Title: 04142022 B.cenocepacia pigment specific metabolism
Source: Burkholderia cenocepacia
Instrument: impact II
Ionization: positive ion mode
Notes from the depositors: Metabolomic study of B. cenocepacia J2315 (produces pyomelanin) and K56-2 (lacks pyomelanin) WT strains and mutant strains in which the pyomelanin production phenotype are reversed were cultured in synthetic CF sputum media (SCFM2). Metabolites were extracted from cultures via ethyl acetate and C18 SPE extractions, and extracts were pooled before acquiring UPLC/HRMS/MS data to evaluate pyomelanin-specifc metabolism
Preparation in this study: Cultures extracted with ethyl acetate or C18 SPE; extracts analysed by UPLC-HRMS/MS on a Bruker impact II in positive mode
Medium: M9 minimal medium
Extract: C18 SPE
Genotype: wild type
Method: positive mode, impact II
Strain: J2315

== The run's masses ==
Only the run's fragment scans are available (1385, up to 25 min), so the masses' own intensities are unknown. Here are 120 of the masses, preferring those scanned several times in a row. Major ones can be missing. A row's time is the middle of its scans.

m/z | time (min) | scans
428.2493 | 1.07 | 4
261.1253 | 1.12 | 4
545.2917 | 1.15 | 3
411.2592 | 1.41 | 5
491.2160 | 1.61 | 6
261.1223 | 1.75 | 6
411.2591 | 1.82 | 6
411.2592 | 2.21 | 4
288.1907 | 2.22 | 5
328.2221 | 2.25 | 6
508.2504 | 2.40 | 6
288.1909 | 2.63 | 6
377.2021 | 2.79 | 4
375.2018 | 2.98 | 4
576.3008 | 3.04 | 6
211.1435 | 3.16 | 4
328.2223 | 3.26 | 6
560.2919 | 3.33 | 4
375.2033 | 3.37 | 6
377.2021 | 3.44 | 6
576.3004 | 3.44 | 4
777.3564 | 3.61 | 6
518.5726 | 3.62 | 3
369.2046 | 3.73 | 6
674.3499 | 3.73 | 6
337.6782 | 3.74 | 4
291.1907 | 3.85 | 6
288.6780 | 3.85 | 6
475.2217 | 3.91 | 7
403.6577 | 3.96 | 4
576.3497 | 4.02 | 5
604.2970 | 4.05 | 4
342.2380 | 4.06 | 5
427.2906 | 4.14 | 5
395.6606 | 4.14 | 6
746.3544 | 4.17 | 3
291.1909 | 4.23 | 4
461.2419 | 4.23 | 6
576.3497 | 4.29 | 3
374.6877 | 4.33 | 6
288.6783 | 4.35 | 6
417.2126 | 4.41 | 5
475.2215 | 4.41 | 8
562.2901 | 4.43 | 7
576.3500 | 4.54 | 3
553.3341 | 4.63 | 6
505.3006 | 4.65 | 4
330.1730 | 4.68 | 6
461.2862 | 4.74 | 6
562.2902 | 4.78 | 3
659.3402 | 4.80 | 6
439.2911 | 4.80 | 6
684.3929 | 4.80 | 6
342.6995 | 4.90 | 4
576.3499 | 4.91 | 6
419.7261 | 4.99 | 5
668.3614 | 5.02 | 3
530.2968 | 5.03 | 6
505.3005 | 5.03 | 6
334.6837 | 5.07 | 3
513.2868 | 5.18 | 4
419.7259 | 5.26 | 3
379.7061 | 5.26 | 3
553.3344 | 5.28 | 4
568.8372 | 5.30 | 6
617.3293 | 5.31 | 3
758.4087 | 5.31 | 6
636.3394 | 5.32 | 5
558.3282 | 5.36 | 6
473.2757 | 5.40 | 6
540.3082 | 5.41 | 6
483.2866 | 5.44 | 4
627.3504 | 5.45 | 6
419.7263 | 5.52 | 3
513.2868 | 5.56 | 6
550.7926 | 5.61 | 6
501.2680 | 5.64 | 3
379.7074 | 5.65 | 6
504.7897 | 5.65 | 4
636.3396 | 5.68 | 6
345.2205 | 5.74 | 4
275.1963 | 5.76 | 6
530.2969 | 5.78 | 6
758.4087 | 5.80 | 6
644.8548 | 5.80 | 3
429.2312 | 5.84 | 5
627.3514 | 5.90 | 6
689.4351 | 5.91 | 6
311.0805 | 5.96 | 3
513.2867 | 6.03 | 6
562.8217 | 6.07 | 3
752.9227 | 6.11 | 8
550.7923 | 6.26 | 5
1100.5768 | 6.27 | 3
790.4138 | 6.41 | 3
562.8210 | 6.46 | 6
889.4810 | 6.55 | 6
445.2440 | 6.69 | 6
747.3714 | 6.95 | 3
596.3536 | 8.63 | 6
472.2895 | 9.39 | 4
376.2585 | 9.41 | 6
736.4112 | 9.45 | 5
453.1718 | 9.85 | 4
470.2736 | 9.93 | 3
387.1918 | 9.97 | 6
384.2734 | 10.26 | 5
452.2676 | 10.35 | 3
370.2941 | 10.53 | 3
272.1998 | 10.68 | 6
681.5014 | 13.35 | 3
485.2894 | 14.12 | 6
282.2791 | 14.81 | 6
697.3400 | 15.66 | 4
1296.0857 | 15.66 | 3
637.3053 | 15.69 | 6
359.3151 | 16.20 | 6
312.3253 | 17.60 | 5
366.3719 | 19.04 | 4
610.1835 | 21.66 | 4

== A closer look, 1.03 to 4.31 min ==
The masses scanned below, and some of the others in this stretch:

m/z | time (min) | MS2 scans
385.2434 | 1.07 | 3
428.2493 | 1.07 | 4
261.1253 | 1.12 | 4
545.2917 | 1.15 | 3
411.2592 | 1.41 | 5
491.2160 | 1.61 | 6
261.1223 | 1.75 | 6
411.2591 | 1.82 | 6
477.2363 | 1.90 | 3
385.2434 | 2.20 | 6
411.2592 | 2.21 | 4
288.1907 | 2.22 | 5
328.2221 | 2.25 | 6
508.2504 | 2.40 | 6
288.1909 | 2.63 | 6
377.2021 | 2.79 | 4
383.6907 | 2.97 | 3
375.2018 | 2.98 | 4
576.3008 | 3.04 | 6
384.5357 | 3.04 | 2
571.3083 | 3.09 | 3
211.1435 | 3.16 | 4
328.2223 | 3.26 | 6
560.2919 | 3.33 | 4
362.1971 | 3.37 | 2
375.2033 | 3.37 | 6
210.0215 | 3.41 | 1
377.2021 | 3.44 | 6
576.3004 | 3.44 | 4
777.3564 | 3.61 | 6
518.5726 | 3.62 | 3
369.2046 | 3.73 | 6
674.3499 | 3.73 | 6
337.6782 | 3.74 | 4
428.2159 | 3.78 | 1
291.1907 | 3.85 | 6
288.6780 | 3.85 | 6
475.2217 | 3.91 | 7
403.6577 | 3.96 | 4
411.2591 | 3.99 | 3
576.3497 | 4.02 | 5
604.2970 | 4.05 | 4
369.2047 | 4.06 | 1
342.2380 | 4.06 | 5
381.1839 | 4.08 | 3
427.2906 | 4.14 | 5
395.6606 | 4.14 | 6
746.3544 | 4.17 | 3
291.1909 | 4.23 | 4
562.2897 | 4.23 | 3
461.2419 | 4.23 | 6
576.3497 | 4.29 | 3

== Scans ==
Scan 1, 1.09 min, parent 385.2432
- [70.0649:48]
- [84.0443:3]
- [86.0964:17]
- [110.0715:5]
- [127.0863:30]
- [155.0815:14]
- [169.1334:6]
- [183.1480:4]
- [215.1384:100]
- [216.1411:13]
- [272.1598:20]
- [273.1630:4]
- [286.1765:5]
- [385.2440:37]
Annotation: Ion C18H33N4O5+, likely [M+H]+ of C18H32N4O5; structure open. (p = 1.00).
Fragment ions: 385.2440 precursor; 286.1765 C13H24N3O4+; 272.1598 C12H22N3O4+; 215.1384 C10H19N2O3+; 169.1334 C9H17N2O+; 155.0815 C7H11N2O2+; 127.0863 C6H11N2O+; 110.0715 C5H8N3+; 86.0964 C5H12N+; 70.0649 C4H8N+
Candidates for C18H32N4O5 [M+H]+, with the chance of each: CC(C)CC(N)C(=O)NCC(=O)N1CCCC1C(=O)NC(C(=O)O)C(C)C (in silico): 0.11; CCC(C)C(N)C(=O)NCC(=O)N1CCCC1C(=O)NC(C(=O)O)C(C)C (in silico): 0.09; something else: 0.80

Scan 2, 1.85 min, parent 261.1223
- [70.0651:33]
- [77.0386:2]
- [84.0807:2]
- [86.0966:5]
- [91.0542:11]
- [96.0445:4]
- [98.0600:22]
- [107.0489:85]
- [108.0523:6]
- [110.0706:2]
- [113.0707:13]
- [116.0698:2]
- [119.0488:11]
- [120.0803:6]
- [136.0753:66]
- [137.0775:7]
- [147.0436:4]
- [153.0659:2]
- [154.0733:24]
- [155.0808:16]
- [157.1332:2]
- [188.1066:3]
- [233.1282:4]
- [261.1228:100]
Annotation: [M+H]+, C14H16N2O3, O=C1C(Cc2ccc(O)cc2)N=C(O)C2CCCN12, cyclo(tyrosyl-prolyl) [level 2].
Fragment ions: 261.1228 precursor; 233.1282 C13H17N2O2+; 188.1066 C12H14NO+; 155.0808 C7H11N2O2+; 154.0733 C7H10N2O2+•; 153.0659 C7H9N2O2+; 147.0436 C9H7O2+; 136.0753 C8H10NO+ tyrosine immonium; 119.0488 C8H7O+; 113.0707 C5H9N2O+; 107.0489 C7H7O+ hydroxybenzyl; 98.0600 C5H8NO+; 91.0542 C7H7+ benzyl/tropylium; 70.0651 C4H8N+ pyrrolinium (proline/pyrrolidine immonium)

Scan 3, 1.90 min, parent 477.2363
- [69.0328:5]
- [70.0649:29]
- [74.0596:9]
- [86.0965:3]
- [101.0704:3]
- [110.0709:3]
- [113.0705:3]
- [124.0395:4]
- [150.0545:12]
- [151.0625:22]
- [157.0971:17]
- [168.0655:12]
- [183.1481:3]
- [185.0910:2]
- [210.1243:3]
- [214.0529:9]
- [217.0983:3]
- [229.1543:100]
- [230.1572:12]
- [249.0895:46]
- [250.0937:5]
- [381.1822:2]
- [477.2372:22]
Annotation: Ion formula C20H37N4O7S+; adduct and structure open. (p = 0.97).
Fragment ions: 477.2372 precursor; 229.1543 C11H21N2O3+; 214.0529 C9H12NO3S+; 168.0655 C8H10NO3+; 157.0971 C7H13N2O2+; 151.0625 C8H9NO2+•; 150.0545 C8H8NO2+; 124.0395 C6H6NO2+; 74.0596 C3H8NO+; 70.0649 C4H8N+; 69.0328 C4H5O+

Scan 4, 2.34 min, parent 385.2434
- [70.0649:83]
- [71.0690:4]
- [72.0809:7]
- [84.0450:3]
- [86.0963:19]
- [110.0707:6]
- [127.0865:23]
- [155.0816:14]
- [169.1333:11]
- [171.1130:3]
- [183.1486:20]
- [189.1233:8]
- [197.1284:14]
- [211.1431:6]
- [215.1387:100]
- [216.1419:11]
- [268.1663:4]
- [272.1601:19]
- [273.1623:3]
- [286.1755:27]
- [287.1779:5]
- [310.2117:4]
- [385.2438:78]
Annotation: Ion C18H33N4O5+, likely [M+H]+ of C18H32N4O5; structure open. (p = 0.99).
Fragment ions: 385.2438 precursor; 310.2117 C16H28N3O3+; 286.1755 C13H24N3O4+; 272.1601 C12H22N3O4+; 215.1387 C10H19N2O3+; 211.1431 C11H19N2O2+; 197.1284 C10H17N2O2+; 189.1233 C8H17N2O3+; 183.1486 C10H19N2O+; 169.1333 C9H17N2O+; 155.0816 C7H11N2O2+; 127.0865 C6H11N2O+; 110.0707 C5H8N3+; 86.0963 C5H12N+; 72.0809 C4H10N+; 70.0649 C4H8N+

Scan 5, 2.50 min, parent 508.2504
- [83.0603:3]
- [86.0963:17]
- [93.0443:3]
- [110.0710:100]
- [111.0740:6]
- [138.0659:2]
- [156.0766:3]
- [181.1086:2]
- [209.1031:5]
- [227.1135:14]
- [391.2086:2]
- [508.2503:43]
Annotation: Ion formula C22H34N7O7+; adduct and structure open. (p = 0.96). Likely class: Polypeptides.
Fragment ions: 508.2503 precursor; 209.1031 C9H13N4O2+; 110.0710 C5H8N3+; 86.0963 C5H12N+

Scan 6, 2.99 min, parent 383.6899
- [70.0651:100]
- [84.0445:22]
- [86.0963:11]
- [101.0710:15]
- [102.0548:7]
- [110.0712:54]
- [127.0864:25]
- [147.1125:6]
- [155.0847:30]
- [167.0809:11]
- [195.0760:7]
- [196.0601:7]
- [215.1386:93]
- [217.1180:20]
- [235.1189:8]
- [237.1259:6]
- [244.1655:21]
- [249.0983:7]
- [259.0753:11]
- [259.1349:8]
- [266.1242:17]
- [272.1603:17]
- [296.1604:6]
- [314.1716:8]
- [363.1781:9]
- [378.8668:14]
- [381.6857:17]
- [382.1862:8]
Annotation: By mass alone: 147.1125 C6H15N2O2+, 110.0712 C5H8N3+, 102.0548 C4H8NO2+, 101.0710 C4H9N2O+, 86.0963 C5H12N+, 84.0445 C4H6NO+, 70.0651 C4H8N+. Commonly read as 110.0712 (histidine immonium), 84.0445 (glutamate or glutamine fragment), 70.0651 (proline immonium), though other structures fit.

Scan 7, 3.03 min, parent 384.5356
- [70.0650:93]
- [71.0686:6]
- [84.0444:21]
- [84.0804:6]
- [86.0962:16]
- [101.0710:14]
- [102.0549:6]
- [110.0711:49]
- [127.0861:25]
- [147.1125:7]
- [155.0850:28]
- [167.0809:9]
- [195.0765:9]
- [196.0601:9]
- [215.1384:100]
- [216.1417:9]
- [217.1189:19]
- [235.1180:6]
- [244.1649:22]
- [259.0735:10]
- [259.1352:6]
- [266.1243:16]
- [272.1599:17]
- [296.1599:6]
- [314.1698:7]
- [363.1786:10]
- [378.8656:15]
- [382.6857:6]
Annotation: By mass alone: 155.0850 C12H11+, 147.1125 C6H15N2O2+, 110.0711 C5H8N3+, 102.0549 C4H8NO2+, 101.0710 C4H9N2O+, 86.0962 C5H12N+, 84.0804 C5H10N+, 84.0444 C4H6NO+, 70.0650 C4H8N+. Commonly read as 110.0711 (histidine immonium), 86.0962 (leucine or isoleucine immonium), 84.0444 (glutamate or glutamine fragment), though other structures fit.

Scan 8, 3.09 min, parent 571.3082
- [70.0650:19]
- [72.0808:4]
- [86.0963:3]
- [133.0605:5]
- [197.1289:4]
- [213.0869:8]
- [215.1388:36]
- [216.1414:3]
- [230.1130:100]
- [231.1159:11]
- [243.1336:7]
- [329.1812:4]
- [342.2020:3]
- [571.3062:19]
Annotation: By mass alone: 70.0650 C4H8N+. Commonly read as 70.0650 (proline immonium), though other structures fit.

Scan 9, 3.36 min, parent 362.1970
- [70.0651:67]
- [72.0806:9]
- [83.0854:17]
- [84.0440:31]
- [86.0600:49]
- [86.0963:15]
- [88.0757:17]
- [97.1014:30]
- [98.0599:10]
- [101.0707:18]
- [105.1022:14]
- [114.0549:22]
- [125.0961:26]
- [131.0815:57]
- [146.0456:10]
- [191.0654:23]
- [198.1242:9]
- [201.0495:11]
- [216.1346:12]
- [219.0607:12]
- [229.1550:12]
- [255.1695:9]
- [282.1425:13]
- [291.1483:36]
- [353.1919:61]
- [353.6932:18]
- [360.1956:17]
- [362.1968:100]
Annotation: By mass alone: 131.0815 C5H11N2O2+, 125.0961 C8H13O+, 114.0549 C5H8NO2+, 105.1022 C4H13N2O+, 101.0707 C4H9N2O+, 97.1014 C7H13+, 88.0757 C4H10NO+, 86.0963 C5H12N+, 86.0600 C4H8NO+, 84.0440 C4H6NO+, 83.0854 C6H11+, 72.0806 C4H10N+, 70.0651 C4H8N+. Commonly read as 86.0963 (leucine or isoleucine immonium), 84.0440 (glutamate or glutamine fragment), 70.0651 (proline immonium), though other structures fit.

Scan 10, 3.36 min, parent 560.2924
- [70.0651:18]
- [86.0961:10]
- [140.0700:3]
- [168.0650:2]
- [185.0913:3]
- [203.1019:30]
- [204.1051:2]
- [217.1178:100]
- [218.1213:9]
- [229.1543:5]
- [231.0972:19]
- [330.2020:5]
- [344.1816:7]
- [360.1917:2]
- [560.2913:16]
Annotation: Ion C24H42N5O10+, likely [M+H]+ of C24H41N5O10; structure open. (p = 0.98).
Fragment ions: 560.2913 precursor; 344.1816 C15H26N3O6+; 330.2020 C15H28N3O5+; 231.0972 C9H15N2O5+; 229.1543 C11H21N2O3+; 217.1178 C9H17N2O4+; 203.1019 C8H15N2O4+; 86.0961 C5H12N+; 70.0651 C4H8N+
Candidates for C24H41N5O10 [M+H]+, with the chance of each: CCC(C)C(NC(=O)C(CCC(=O)O)NC(=O)C(N)C(C)O)C(=O)N1CCCC1C(=O)NC(C(=O)O)C(C)O (in silico): 0.12; CC(C)CC(NC(=O)C(CCC(=O)O)NC(=O)C(N)C(C)O)C(=O)N1CCCC1C(=O)NC(C(=O)O)C(C)O (in silico): 0.07; something else: 0.81

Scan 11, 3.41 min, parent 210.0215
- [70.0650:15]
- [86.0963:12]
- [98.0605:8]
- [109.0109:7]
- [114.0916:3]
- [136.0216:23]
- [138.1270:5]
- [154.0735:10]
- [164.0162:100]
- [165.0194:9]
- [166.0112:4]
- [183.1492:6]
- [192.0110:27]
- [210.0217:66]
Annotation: Ion C9H8NO3S+, likely [M+H]+ of C9H7NO3S; structure open. (p = 0.99).
Fragment ions: 210.0217 precursor; 192.0110 C9H6NO2S+; 164.0162 C8H6NOS+; 136.0216 C7H6NS+; 109.0109 C6H5S+
Candidates for C9H7NO3S [M+H]+, with the chance of each: 2-(2-oxo-1,3-benzothiazol-3-yl)acetic acid, O=C(O)Cn1c(=O)sc2ccccc21: 0.17; 2-(2-thiophen-2-yl-1,3-oxazol-4-yl)acetic acid, O=C(O)Cc1coc(-c2cccs2)n1: 0.09; something else: 0.74

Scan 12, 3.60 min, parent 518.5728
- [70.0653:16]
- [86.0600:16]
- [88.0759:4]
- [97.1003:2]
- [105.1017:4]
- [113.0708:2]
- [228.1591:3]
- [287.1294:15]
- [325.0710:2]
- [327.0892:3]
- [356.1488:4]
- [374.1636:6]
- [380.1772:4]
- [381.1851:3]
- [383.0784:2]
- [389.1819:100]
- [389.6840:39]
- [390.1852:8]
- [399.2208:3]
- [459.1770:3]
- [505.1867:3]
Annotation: By mass alone: 86.0600 C4H8NO+, 70.0653 C4H8N+. Commonly read as 70.0653 (proline immonium), though other structures fit.

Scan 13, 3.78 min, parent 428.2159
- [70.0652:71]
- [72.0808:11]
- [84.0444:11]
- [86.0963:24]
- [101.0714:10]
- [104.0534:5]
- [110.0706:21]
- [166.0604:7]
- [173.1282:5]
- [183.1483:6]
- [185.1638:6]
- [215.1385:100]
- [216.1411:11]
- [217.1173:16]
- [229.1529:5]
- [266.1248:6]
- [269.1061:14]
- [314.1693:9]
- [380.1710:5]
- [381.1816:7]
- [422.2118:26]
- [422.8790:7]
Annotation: By mass alone: 110.0706 C5H8N3+, 101.0714 C4H9N2O+, 86.0963 C5H12N+, 84.0444 C4H6NO+, 72.0808 C4H10N+, 70.0652 C4H8N+. Commonly read as 110.0706 (histidine immonium), 86.0963 (leucine or isoleucine immonium), 70.0652 (proline immonium), though other structures fit.

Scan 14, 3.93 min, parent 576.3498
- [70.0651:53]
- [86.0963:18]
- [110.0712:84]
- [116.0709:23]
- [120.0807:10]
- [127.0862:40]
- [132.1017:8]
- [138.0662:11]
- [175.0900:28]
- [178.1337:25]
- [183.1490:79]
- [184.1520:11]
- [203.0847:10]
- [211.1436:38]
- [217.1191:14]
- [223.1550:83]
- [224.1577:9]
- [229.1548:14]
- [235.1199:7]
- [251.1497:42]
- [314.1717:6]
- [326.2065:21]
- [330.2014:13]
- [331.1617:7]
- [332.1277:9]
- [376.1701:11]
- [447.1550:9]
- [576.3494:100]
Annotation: Ion C28H46N7O6+, likely [M+H]+ of C28H45N7O6; structure open. (p = 0.98). Likely class: Polypeptides.
Fragment ions: 576.3494 precursor; 331.1617 C13H23N4O6+; 330.2014 C15H28N3O5+; 326.2065 C16H28N3O4+; 235.1199 C11H15N4O2+; 229.1548 C11H21N2O3+; 211.1436 C11H19N2O2+; 203.0847 C16H11+; 183.1490 C10H19N2O+; 178.1337 C10H16N3+; 138.0662 C6H8N3O+; 132.1017 C6H14NO2+; 127.0862 C6H11N2O+; 120.0807 C8H10N+; 116.0709 C5H10NO2+; 110.0712 C5H8N3+; 86.0963 C5H12N+; 70.0651 C4H8N+
Candidates for C28H45N7O6 [M+H]+, with the chance of each: CC(C)CC(NC(=O)C1CCCN1C(=O)C(CC(C)C)NC(=O)C(N)Cc1cnc[nH]1)C(=O)N1CCCC1C(=O)O: 0.04; CC(C)CC(N)C(=O)NC(Cc1cnc[nH]1)C(=O)N1CCCC1C(=O)NC(CC(C)C)C(=O)N1CCCC1C(=O)O (in silico): 0.03; CCC(C)C(NC(=O)C1CCCN1C(=O)C(NC(=O)C(N)Cc1cnc[nH]1)C(C)CC)C(=O)N1CCCC1C(=O)O (in silico): 0.03; CCC(C)C(NC(=O)C(N)Cc1cnc[nH]1)C(=O)N1CCCC1C(=O)NC(CC(C)C)C(=O)N1CCCC1C(=O)O (in silico): 0.03; something else: 0.87

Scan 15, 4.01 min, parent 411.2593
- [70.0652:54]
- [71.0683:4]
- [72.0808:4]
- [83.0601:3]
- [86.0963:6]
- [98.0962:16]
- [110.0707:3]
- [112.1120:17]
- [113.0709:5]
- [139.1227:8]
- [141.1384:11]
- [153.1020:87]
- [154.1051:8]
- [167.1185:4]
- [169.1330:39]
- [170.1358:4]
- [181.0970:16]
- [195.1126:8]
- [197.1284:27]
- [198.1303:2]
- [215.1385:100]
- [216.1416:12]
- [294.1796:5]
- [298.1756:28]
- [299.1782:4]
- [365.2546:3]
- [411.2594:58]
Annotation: Ion C20H35N4O5+, likely [M+H]+ of C20H34N4O5; structure open. (p = 0.97). Likely class: Polypeptides.
Fragment ions: 411.2594 precursor; 298.1756 C14H24N3O4+; 215.1385 C10H19N2O3+; 197.1284 C10H17N2O2+; 195.1126 C10H15N2O2+; 181.0970 C9H13N2O2+; 169.1330 C9H17N2O+; 153.1020 C8H13N2O+; 141.1384 C8H17N2+; 139.1227 C8H15N2+; 113.0709 C5H9N2O+; 112.1120 C7H14N+; 98.0962 C6H12N+; 86.0963 C5H12N+; 70.0652 C4H8N+

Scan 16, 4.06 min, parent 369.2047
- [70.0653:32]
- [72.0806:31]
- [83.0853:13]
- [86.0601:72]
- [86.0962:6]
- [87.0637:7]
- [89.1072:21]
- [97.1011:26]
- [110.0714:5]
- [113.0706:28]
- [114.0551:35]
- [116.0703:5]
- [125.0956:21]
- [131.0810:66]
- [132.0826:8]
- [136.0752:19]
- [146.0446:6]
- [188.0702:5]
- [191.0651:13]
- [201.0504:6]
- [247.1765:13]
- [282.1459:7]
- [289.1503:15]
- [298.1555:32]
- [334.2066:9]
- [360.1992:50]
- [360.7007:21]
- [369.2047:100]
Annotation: By mass alone: 131.0810 C5H11N2O2+, 116.0703 C5H10NO2+, 114.0551 C5H8NO2+, 113.0706 C5H9N2O+, 97.1011 C7H13+, 89.1072 C4H13N2+, 86.0962 C5H12N+, 86.0601 C4H8NO+, 83.0853 C6H11+, 72.0806 C4H10N+, 70.0653 C4H8N+. Commonly read as 70.0653 (proline immonium), though other structures fit.

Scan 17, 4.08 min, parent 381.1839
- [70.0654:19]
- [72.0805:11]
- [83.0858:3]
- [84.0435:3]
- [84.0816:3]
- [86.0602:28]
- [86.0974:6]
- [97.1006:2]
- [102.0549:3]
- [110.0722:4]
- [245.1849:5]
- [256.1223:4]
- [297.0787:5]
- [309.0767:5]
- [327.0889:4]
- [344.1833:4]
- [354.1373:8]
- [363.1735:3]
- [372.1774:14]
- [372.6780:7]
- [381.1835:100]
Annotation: Mass differences fit H2O to 363.1735. By mass alone: 102.0549 C4H8NO2+, 97.1006 C7H13+, 86.0602 C4H8NO+, 83.0858 C6H11+, 72.0805 C4H10N+, 70.0654 C4H8N+. Commonly read as 70.0654 (proline immonium), though other structures fit.

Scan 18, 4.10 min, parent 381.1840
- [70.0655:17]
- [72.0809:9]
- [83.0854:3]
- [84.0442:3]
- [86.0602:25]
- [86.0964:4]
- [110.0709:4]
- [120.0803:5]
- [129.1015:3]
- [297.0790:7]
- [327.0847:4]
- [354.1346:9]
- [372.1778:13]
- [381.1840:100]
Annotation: By mass alone: 120.0803 C8H10N+, 110.0709 C5H8N3+, 86.0964 C5H12N+, 86.0602 C4H8NO+, 84.0442 C4H6NO+, 83.0854 C6H11+, 72.0809 C4H10N+, 70.0655 C4H8N+. Commonly read as 120.0803 (phenylalanine immonium), 86.0964 (leucine or isoleucine immonium), 70.0655 (proline immonium), though other structures fit.

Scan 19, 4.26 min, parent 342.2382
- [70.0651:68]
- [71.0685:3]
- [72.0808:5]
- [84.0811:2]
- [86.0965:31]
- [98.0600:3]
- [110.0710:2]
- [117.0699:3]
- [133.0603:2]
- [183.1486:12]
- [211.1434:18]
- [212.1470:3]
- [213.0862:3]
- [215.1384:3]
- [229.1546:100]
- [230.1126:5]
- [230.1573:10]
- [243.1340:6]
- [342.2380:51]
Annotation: Putatively diprotin A (C17H31N3O4, [M+H]+): CCC(C)C(N)C(=O)N1CCCC1C(=O)NC(C(=O)O)C(C)CC Regioisomers cannot be ruled out by MS2.
Fragment ions: 342.2380 precursor; 229.1546 C11H21N2O3+; 211.1434 C11H19N2O2+; 183.1486 C10H19N2O+; 98.0600 C5H8NO+; 86.0965 C5H12N+; 84.0811 C5H10N+; 72.0808 C4H10N+; 70.0651 C4H8N+

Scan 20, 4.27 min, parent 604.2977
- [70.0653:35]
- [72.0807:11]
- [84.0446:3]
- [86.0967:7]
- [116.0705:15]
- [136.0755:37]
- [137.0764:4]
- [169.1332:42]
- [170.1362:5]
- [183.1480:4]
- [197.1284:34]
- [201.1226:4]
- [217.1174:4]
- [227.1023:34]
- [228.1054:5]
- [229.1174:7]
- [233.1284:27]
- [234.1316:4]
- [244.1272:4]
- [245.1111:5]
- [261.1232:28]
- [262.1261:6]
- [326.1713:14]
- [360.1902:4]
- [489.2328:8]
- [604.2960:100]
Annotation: Likely beta-casochemotide-1, CC(C)C(NC(=O)C1CCCN1C(=O)C(N)Cc1ccc(O)cc1)C(=O)NC(CCC(=O)O)C(=O)N1CCCC1C(=O)O or a close isomer (C29H41N5O9, [M+H]+). (p = 0.75).
Fragment ions: 604.2960 precursor; 489.2328 C24H33N4O7+; 360.1902 C19H26N3O4+; 326.1713 C15H24N3O5+; 261.1232 C14H17N2O3+; 245.1111 C8H15N5O4+•; 233.1284 C13H17N2O2+; 229.1174 C10H17N2O4+; 227.1023 C10H15N2O4+; 201.1226 C9H17N2O3+; 197.1284 C10H17N2O2+; 169.1332 C9H17N2O+; 136.0755 C8H10NO+; 116.0705 C5H10NO2+; 86.0967 C5H12N+; 84.0446 C4H6NO+; 72.0807 C4H10N+; 70.0653 C4H8N+

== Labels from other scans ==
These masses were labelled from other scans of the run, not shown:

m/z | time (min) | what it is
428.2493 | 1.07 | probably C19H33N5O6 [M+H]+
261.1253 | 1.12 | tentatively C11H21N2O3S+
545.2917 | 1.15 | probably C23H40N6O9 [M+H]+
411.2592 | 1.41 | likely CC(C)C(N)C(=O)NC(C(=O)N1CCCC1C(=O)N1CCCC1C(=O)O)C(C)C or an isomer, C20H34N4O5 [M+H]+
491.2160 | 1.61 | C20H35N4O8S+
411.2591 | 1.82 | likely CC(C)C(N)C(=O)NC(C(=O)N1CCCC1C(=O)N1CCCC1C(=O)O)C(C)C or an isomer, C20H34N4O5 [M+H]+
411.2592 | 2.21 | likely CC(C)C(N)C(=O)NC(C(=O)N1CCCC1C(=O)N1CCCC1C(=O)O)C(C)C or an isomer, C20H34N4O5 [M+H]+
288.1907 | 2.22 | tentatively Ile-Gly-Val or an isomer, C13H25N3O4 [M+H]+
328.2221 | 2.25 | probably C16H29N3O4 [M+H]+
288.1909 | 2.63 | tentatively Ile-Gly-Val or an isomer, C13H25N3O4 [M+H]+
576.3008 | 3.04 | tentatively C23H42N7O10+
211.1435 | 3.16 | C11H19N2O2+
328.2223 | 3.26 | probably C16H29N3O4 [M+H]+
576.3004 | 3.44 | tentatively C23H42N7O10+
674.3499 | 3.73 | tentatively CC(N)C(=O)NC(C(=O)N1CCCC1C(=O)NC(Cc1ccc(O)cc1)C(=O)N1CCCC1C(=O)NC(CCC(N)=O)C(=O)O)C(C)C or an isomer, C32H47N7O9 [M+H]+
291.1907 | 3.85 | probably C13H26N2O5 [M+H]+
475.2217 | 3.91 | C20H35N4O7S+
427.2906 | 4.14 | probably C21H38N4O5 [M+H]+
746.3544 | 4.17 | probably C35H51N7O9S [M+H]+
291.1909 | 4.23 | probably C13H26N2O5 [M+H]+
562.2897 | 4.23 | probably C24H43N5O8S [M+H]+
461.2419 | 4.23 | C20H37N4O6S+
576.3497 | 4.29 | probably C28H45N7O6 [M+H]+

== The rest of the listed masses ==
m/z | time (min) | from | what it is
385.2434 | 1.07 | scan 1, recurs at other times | probably C18H32N4O5 [M+H]+ (perhaps background, or a peak's tail)
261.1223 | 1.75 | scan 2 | putatively cyclo(tyrosyl-prolyl), C14H16N2O3 [M+H]+
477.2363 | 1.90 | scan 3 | C20H37N4O7S+
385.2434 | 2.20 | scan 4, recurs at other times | probably C18H32N4O5 [M+H]+ (perhaps background, or a peak's tail)
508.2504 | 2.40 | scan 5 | C22H34N7O7+
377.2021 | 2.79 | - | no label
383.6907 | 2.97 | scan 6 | no label
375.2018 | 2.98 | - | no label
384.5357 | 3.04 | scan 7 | no label
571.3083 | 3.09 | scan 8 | no label
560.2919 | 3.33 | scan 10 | probably C24H41N5O10 [M+H]+
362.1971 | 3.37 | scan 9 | no label
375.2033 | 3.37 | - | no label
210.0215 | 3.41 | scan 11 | probably C9H7NO3S [M+H]+
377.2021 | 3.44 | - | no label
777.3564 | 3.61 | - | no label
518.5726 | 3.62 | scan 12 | no label
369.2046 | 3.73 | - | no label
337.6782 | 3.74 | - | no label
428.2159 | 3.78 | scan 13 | no label
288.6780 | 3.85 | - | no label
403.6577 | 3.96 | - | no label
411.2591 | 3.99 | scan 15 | probably C20H34N4O5 [M+H]+
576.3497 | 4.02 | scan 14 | probably C28H45N7O6 [M+H]+
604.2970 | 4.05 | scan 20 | likely beta-casochemotide-1 or an isomer, C29H41N5O9 [M+H]+
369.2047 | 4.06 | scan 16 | no label
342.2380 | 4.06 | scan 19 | putatively diprotin A or an isomer, C17H31N3O4 [M+H]+
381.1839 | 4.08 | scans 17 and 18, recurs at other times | no label (perhaps background, or a peak's tail)
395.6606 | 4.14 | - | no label